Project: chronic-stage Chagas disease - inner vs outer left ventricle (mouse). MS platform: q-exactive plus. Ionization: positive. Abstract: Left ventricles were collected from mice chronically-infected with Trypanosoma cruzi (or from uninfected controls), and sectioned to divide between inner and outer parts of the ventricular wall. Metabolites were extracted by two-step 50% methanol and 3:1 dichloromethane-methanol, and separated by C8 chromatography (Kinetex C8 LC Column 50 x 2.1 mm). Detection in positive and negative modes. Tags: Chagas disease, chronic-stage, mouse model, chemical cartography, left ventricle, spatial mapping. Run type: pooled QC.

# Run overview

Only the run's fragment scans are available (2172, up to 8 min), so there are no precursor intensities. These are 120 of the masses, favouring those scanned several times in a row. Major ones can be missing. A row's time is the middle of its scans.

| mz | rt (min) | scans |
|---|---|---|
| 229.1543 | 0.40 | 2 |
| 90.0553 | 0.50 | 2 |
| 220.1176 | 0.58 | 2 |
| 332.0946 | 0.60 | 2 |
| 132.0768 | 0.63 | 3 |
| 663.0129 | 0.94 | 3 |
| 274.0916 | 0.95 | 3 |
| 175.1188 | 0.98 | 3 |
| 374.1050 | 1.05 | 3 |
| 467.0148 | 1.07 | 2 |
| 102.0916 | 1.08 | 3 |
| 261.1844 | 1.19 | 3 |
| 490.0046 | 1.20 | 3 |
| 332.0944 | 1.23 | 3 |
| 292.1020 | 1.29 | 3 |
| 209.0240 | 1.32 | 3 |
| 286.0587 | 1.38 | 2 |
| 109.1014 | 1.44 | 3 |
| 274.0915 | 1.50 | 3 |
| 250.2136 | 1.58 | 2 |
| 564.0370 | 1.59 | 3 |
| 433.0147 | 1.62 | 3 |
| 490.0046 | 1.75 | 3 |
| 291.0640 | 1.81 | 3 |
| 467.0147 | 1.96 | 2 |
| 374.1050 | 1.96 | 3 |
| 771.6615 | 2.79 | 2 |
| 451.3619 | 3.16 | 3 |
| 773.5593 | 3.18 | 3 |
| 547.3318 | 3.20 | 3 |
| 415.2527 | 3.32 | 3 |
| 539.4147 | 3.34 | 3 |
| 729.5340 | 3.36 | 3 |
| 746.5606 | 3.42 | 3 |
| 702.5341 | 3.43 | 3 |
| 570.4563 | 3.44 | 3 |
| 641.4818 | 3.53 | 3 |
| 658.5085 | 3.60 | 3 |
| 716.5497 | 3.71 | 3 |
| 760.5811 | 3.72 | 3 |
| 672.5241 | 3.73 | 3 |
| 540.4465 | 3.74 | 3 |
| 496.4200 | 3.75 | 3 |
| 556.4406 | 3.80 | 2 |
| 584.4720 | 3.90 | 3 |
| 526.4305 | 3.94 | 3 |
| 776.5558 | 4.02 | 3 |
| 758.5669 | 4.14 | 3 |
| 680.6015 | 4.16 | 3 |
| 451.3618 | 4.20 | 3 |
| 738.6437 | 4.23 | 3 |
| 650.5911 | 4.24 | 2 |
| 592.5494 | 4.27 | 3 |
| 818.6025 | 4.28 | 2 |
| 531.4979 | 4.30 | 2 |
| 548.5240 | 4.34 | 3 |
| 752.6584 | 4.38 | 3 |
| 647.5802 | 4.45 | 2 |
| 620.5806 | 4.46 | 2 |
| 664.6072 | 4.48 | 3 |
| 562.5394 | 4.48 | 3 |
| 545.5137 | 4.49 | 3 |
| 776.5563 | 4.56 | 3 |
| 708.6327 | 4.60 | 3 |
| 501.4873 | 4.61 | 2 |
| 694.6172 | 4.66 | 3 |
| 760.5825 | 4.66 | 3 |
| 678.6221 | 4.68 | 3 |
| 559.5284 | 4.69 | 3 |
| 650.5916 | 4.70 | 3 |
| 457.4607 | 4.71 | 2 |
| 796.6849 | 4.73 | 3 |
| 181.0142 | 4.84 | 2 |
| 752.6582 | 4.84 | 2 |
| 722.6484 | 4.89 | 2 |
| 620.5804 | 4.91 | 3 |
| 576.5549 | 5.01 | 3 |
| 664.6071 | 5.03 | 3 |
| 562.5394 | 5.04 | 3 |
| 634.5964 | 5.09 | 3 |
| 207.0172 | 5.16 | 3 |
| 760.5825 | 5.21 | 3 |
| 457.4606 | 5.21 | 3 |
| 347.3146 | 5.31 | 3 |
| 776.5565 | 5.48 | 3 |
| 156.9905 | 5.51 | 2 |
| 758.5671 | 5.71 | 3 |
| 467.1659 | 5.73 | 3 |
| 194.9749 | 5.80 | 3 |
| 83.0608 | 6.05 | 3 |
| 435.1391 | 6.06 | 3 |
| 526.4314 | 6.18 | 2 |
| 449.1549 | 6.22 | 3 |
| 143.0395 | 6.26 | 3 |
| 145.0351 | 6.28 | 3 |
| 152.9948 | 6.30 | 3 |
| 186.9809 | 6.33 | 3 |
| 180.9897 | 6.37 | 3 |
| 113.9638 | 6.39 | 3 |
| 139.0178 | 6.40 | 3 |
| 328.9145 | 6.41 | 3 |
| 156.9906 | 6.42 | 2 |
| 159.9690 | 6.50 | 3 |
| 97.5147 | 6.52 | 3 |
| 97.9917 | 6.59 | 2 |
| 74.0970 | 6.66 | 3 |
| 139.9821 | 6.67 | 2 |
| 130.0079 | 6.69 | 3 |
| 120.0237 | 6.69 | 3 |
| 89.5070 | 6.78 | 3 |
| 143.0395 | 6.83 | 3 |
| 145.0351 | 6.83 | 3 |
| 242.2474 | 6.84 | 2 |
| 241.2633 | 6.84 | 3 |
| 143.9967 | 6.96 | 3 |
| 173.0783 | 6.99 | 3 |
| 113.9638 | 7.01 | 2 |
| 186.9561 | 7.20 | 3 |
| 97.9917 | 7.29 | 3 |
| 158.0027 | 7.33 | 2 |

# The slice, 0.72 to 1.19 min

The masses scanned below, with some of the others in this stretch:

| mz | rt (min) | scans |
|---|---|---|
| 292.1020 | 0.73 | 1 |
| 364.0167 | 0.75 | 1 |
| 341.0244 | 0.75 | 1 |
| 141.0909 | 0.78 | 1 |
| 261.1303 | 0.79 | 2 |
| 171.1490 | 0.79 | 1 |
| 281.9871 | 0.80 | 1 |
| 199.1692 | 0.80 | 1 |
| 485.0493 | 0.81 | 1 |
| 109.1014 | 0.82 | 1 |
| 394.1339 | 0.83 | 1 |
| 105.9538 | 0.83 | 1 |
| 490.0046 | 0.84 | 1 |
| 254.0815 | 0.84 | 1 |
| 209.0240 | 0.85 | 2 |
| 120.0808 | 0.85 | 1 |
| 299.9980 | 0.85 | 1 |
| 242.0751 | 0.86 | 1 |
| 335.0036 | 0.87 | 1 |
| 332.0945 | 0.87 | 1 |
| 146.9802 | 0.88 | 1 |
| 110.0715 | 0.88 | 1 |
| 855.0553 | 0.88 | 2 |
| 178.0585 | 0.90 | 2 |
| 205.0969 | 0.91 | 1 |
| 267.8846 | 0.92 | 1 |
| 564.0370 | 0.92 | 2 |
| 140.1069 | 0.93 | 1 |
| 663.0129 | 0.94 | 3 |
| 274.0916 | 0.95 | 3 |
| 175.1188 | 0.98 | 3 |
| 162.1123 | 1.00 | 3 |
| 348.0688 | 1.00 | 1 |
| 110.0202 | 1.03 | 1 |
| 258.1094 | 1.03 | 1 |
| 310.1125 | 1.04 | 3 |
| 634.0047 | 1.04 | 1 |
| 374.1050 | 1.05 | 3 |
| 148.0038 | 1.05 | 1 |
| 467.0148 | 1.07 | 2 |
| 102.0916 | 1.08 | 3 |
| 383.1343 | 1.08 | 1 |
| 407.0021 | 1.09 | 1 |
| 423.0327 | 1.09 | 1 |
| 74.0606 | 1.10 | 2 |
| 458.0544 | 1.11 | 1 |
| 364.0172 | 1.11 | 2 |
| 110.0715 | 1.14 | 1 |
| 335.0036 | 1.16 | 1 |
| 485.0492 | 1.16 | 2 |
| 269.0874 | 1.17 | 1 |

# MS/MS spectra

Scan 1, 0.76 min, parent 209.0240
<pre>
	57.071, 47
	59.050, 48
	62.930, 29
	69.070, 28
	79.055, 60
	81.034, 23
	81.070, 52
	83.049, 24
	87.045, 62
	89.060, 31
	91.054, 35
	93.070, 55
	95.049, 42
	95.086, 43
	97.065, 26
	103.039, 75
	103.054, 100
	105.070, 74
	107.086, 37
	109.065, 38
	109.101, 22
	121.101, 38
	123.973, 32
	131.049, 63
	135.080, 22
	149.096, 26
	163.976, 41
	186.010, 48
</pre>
Ion C8H10NaO3S+, likely [M+Na]+ of C8H10O3S; structure open. Class: Benzene and substituted derivatives. This ion alone may not settle the call.
Fragment ions: m/z 109.065 C7H9O+ (CHNaO2S lost); m/z 105.070 C8H9+; m/z 103.054 C8H7+; m/z 103.039 C4H7O3+; m/z 97.065 C6H9O+; m/z 95.049 C6H7O+; m/z 93.070 C7H9+; m/z 91.054 C7H7+; m/z 89.060 C4H9O2+; m/z 87.045 C4H7O2+; m/z 83.049 C5H7O+; m/z 81.070 C6H9+; m/z 81.034 C5H5O+; m/z 79.055 C6H7+; m/z 69.070 C5H9+; m/z 59.050 C3H7O+; m/z 57.071 C4H9+

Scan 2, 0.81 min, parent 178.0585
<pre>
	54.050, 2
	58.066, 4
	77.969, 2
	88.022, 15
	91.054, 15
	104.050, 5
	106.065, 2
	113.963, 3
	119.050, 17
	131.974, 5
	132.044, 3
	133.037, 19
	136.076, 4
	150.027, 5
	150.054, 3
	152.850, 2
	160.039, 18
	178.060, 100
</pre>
The ion is C6H9N3NaO2+. This scan alone may not settle the call.

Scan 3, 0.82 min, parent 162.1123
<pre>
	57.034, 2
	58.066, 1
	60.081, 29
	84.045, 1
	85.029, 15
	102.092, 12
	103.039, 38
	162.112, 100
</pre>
The ion is C7H16NO3+. Class: Organonitrogen compounds.
Fragment ions: m/z 162.112 precursor; m/z 103.039 C4H7O3+ (C3H9N lost); m/z 102.092 C5H12NO+ (C2H4O2 lost); m/z 85.029 C4H5O2+; m/z 60.081 C3H10N+; m/z 57.034 C3H5O+

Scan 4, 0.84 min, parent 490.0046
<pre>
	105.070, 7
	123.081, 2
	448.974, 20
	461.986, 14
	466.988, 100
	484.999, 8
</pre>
Likely inorganic or metal-containing ion.

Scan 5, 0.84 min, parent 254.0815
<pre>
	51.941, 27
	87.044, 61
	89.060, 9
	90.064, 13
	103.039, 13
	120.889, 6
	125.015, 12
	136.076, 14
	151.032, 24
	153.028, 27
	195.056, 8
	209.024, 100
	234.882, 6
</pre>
Neutral losses: C2H7N to 209.024. Small ions: 103.039 C4H7O3+, 89.060 C4H9O2+, 87.044 C4H7O2+. Formula candidates: C15H12NO3+, score 0.35.

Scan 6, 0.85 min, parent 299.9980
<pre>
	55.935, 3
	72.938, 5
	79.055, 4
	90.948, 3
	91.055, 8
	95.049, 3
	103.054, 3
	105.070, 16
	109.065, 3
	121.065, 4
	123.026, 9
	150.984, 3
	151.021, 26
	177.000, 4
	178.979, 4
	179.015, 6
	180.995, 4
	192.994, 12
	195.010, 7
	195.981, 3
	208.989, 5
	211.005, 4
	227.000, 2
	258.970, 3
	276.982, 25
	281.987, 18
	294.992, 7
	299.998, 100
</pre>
Probably not a sample metabolite as such: iron adduct ion, FeC10H14NO4S+.

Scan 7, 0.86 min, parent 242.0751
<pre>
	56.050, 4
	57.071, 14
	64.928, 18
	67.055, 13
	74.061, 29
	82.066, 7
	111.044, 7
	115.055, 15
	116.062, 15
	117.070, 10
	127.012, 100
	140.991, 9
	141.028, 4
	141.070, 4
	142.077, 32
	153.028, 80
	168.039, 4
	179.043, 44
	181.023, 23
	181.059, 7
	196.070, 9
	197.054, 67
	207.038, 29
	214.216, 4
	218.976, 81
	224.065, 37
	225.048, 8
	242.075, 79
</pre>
Neutral losses: H2O to 224.065, H2O + NH3 to 207.038, CH3NO to 197.054. Small ions: 115.055 C9H7+, 74.061 C3H8NO+.

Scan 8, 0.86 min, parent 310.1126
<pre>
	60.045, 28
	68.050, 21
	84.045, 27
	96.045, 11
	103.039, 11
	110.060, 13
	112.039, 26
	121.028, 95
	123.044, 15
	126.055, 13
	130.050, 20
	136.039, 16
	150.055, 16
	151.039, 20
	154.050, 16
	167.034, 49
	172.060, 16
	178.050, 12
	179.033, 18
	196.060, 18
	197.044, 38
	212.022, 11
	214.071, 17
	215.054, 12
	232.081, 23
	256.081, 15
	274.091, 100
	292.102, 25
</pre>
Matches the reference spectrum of N-acetylneuraminate. Formula C11H19NO9, ion [M+H]+, structure CC(O)=NC1C(O)CC(O)(C(=O)O)OC1C(O)C(O)CO. The spectrum does not separate it from Aceneuramic acid (CC(=O)NC(C(O)CC(=O)C(=O)O)C(O)C(O)C(O)CO). (Organooxygen compounds).
Fragment ions: m/z 292.102 C11H18NO8+ (H2O lost); m/z 274.091 C11H16NO7+ (2 H2O lost); m/z 256.081 C11H14NO6+ (3 H2O lost); m/z 232.081 C9H14NO6+ (C2H6O3 lost); m/z 215.054 C9H11O6+; m/z 214.071 C9H12NO5+; m/z 197.044 C9H9O5+; m/z 196.060 C9H10NO4+; m/z 179.033 C9H7O4+; m/z 178.050 C9H8NO3+; m/z 172.060 C7H10NO4+; m/z 167.034 C8H7O4+; m/z 154.050 C7H8NO3+; m/z 151.039 C8H7O3+; m/z 150.055 C8H8NO2+; m/z 136.039 C7H6NO2+; m/z 130.050 C5H8NO3+; m/z 126.055 C6H8NO2+; m/z 123.044 C7H7O2+; m/z 121.028 C7H5O2+; m/z 112.039 C5H6NO2+; m/z 110.060 C6H8NO+; m/z 103.039 C4H7O3+; m/z 96.045 C5H6NO+; m/z 84.045 C4H6NO+; m/z 68.050 C4H6N+; m/z 60.045 C2H6NO+

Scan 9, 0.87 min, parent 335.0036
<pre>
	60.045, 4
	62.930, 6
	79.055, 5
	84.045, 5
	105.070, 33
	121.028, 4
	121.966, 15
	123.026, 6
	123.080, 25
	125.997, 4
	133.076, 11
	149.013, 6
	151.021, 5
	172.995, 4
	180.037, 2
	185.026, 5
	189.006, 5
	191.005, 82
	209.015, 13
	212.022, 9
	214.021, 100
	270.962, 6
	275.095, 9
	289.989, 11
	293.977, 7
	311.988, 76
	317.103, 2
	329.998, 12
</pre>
Probably not a sample metabolite as such: calcium adduct ion, CaC15H9N3O2S+.

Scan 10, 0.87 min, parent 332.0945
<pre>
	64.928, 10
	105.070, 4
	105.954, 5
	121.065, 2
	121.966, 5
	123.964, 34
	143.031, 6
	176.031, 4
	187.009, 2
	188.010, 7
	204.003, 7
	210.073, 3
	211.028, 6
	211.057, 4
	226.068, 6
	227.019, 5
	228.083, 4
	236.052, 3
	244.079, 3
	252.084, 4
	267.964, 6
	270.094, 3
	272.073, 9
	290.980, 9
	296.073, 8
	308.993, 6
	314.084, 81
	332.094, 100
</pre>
C11H19NO9, [M+Na]+: N-acetylneuraminate or an isomer (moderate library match). CC(O)=NC1C(O)CC(O)(C(=O)O)OC1C(O)C(O)CO. Compound class: Organic oxygen compounds / Organooxygen compounds.
Fragment ions: m/z 332.094 precursor; m/z 314.084 C11H17NNaO8+ (H2O lost); m/z 272.073 C9H15NNaO7+ (C2H4O2 lost); m/z 252.084 C10H15NNaO5+ (CH4O4 lost); m/z 244.079 C8H15NNaO6+ (C3H4O3 lost); m/z 226.068 C8H13NNaO5+; m/z 211.057 C8H12NaO5+; m/z 210.073 C8H13NNaO4+; m/z 143.031 C4H8NaO4+

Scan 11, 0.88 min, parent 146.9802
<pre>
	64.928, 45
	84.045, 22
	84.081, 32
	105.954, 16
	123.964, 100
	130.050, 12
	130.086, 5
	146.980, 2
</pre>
Likely inorganic or metal-containing ion.

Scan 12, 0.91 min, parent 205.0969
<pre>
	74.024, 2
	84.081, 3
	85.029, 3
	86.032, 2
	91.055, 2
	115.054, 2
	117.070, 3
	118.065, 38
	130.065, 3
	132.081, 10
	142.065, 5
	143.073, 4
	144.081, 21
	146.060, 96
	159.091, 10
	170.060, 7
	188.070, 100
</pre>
Putatively Tryptophan (C11H12N2O2, [M+H]+): NC(Cc1c[nH]c2ccccc12)C(=O)O. Belongs to Indoles and derivatives.
Fragment ions: m/z 188.070 C11H10NO2+ (NH3 lost); m/z 170.060 C11H8NO+ (H2O + NH3 lost); m/z 159.091 C10H11N2+ tryptophan immonium; m/z 146.060 C9H8NO+ (C2H5NO lost); m/z 144.081 C10H10N+ (CH3NO2 lost); m/z 142.065 C10H8N+ (CH5NO2 lost); m/z 132.081 C9H10N+ from *Cc1c[nH]c2ccccc12; m/z 130.065 C9H8N+ indolylmethyl (quinolinium); m/z 118.065 C8H8N+ from *c1c[nH]c2ccccc12; m/z 117.070 C9H9+ (C2H4N2O2 lost); m/z 115.054 C9H7+ (C2H6N2O2 lost); m/z 91.055 C7H7+; m/z 74.024 C2H4NO2+

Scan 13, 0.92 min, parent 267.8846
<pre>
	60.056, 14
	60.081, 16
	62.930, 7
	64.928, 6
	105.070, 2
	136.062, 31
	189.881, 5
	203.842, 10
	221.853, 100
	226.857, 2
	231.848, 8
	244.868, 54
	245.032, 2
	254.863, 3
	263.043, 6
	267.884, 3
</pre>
Likely inorganic or metal-containing ion.

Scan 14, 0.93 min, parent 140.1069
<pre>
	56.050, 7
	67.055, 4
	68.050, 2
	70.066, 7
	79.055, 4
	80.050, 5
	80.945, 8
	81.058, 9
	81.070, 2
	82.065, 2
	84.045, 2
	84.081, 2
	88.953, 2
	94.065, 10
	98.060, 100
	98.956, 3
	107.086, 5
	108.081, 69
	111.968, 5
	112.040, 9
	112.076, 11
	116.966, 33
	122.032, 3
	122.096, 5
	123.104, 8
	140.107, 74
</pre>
Ion C8H14NO+, likely [M+H]+ of C8H13NO; structure open.
Structure candidates for C8H13NO [M+H]+, most likely first: CC1=CC(=NO)C(C)CC1 (in silico) 0.07; N-(3,5-dimethylcyclohex-2-en-1-ylidene)hydroxylamine, CC1=CC(=NO)CC(C)C1 0.04; CC1=CC=CC(C)(C)N1O (in silico) 0.04; other 0.85
Fragment ions: m/z 140.107 precursor; m/z 122.096 C8H12N+ (H2O lost); m/z 112.076 C6H10NO+ (C2H4 lost); m/z 108.081 C7H10N+ (CH4O lost); m/z 98.060 C5H8NO+ (C3H6 lost); m/z 94.065 C6H8N+ (C2H6O lost); m/z 80.050 C5H6N+ (C3H8O lost); m/z 79.055 C6H7+ (C2H7NO lost); m/z 70.066 C4H8N+ (C4H6O lost); m/z 56.050 C3H6N+ (C5H8O lost)

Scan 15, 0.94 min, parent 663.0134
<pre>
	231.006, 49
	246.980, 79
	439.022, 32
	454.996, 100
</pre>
Formula candidates: C28H17NaO16P+, score 0.35; C23H21O19P2+, score 0.17.

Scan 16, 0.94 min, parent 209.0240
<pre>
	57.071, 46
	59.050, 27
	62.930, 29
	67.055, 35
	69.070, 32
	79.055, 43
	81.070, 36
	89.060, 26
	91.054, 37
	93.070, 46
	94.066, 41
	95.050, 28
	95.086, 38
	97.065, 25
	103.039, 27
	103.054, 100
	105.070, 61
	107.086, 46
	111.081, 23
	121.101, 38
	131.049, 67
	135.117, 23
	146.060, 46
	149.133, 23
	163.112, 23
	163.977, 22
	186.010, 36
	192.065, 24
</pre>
Ion C8H10NaO3S+, likely [M+Na]+ of C8H10O3S; structure open. Class: Benzene and substituted derivatives. This ion alone may not settle the call.
Fragment ions: m/z 105.070 C8H9+; m/z 103.054 C8H7+; m/z 103.039 C4H7O3+; m/z 97.065 C6H9O+; m/z 95.050 C6H7O+; m/z 93.070 C7H9+; m/z 91.054 C7H7+; m/z 89.060 C4H9O2+; m/z 81.070 C6H9+; m/z 79.055 C6H7+; m/z 69.070 C5H9+; m/z 67.055 C5H7+; m/z 59.050 C3H7O+; m/z 57.071 C4H9+

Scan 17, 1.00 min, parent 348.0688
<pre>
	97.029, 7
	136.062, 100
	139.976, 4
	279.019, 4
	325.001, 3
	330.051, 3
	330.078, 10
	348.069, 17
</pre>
3'-AMP, Nc1ncnc2c1ncn2C1OC(CO)C(OP(=O)(O)O)C1O or a close isomer (C10H14N5O7P, [M+H]+). Class: Purine nucleotides.
Fragment ions: m/z 348.069 precursor; m/z 136.062 C5H6N5+; m/z 97.029 C5H5O2+

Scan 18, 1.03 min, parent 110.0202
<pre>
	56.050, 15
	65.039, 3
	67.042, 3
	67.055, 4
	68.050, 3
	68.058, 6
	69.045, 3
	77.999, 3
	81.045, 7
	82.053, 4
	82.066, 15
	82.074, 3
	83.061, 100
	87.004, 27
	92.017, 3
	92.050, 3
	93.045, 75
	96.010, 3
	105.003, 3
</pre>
Unassigned.

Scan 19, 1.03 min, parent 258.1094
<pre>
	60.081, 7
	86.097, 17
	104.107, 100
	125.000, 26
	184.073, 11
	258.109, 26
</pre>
Level 2: Glycero-3-phosphocholine | C8H21NO6P | [M]+ | O(CC(O)CO)P(=O)(O)OCC[N+](C)(C)C. Belongs to Lipids and lipid-like molecules / Glycerophospholipids.
Fragment ions: m/z 258.109 precursor; m/z 184.073 C5H15NO4P+ (C3H6O2 lost); m/z 125.000 C2H6O4P+; m/z 104.107 C5H14NO+; m/z 86.097 C5H12N+; m/z 60.081 C3H10N+

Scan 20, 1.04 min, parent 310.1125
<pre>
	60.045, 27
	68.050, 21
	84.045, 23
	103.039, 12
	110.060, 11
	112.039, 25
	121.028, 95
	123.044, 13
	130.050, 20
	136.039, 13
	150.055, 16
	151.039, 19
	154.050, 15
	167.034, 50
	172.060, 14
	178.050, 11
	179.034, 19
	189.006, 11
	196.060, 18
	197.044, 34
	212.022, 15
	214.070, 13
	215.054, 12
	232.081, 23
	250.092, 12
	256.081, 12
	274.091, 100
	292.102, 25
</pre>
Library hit: N-acetylneuraminate; C11H19NO9; [M+H]+; CC(O)=NC1C(O)CC(O)(C(=O)O)OC1C(O)C(O)CO. The isomer Aceneuramic acid (CC(=O)NC(C(O)CC(=O)C(=O)O)C(O)C(O)C(O)CO) fits about as well. Belongs to Organooxygen compounds.
Fragment ions: m/z 274.091 C11H16NO7+ (2 H2O lost); m/z 250.092 C9H16NO7+ (C2H4O2 lost); m/z 232.081 C9H14NO6+ (C2H6O3 lost); m/z 215.054 C9H11O6+; m/z 214.070 C9H12NO5+; m/z 197.044 C9H9O5+; m/z 196.060 C9H10NO4+; m/z 179.034 C9H7O4+; m/z 178.050 C9H8NO3+; m/z 172.060 C7H10NO4+; m/z 167.034 C8H7O4+; m/z 154.050 C7H8NO3+; m/z 151.039 C8H7O3+; m/z 150.055 C8H8NO2+; m/z 136.039 C7H6NO2+; m/z 130.050 C5H8NO3+; m/z 123.044 C7H7O2+; m/z 121.028 C7H5O2+; m/z 112.039 C5H6NO2+; m/z 110.060 C6H8NO+; m/z 103.039 C4H7O3+; m/z 84.045 C4H6NO+; m/z 68.050 C4H6N+; m/z 60.045 C2H6NO+

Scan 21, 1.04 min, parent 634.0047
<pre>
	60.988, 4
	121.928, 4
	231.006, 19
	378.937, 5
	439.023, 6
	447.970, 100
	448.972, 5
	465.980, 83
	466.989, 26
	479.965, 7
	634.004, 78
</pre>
Likely inorganic or metal-containing ion.

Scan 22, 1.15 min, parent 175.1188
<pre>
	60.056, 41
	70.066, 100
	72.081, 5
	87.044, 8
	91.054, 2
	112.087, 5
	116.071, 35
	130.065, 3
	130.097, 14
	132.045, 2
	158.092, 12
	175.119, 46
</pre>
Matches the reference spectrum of Arginine. Formula C6H14N4O2, ion [M+H]+, structure N=C(N)NCCCC(N)C(=O)O. (Organic acids and derivatives > Carboxylic acids and derivatives).
Fragment ions: m/z 175.119 precursor; m/z 158.092 C6H12N3O2+ (NH3 lost); m/z 130.097 C5H12N3O+ (CH3NO lost); m/z 116.071 C5H10NO2+ from *CCCC(N)C(=O)O; m/z 112.087 C5H10N3+ (CH5NO2 lost); m/z 72.081 C4H10N+; m/z 70.066 C4H8N+

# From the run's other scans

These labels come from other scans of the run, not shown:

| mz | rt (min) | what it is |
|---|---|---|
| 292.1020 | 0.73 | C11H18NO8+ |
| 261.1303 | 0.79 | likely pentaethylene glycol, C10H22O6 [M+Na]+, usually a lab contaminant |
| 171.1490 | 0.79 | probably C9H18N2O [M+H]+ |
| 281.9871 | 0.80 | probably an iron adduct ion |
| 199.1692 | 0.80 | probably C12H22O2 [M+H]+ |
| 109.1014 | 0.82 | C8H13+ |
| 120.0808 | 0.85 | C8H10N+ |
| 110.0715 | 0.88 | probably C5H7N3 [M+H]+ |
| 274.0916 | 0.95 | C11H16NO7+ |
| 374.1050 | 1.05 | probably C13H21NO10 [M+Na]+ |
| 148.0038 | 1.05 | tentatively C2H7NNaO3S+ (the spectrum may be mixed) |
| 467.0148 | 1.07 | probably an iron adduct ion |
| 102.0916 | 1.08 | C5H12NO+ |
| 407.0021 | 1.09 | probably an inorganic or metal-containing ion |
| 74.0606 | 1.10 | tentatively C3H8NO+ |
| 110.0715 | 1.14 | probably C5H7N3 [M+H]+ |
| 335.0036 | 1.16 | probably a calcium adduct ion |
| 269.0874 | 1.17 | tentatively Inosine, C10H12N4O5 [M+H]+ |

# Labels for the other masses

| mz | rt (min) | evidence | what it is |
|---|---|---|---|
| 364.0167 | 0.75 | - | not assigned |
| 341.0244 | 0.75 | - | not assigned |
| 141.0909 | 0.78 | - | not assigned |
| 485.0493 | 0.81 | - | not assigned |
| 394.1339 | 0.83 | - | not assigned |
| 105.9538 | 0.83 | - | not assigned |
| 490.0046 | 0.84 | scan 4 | probably an inorganic or metal-containing ion |
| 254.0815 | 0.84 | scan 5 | not assigned |
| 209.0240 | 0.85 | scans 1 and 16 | probably C8H10O3S [M+Na]+ |
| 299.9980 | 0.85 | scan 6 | probably an iron adduct ion |
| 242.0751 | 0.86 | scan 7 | not assigned |
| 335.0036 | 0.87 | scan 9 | probably a calcium adduct ion |
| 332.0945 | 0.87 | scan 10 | tentatively N-acetylneuraminate or an isomer, C11H19NO9 [M+Na]+ |
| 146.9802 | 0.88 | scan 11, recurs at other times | probably an inorganic or metal-containing ion (perhaps background, or a peak's tail) |
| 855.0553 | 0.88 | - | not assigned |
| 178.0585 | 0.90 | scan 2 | probably C6H9N3NaO2+ |
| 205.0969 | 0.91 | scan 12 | putatively Tryptophan, C11H12N2O2 [M+H]+ |
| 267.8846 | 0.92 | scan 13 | probably an inorganic or metal-containing ion |
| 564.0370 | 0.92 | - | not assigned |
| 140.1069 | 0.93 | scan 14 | probably C8H13NO [M+H]+ |
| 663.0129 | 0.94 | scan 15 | not assigned |
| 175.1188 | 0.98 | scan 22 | putatively Arginine, C6H14N4O2 [M+H]+ |
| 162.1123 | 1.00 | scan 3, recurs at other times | C7H16NO3+ (perhaps background, or a peak's tail) |
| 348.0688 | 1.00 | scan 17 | 3'-AMP or an isomer, C10H14N5O7P [M+H]+ |
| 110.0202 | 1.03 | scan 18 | not assigned |
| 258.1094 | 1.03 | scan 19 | putatively Glycero-3-phosphocholine, C8H21NO6P [M]+ |
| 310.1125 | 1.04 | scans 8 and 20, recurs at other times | putatively N-acetylneuraminate or an isomer, C11H19NO9 [M+H]+ (perhaps background, or a peak's tail) |
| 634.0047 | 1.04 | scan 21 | probably an inorganic or metal-containing ion |
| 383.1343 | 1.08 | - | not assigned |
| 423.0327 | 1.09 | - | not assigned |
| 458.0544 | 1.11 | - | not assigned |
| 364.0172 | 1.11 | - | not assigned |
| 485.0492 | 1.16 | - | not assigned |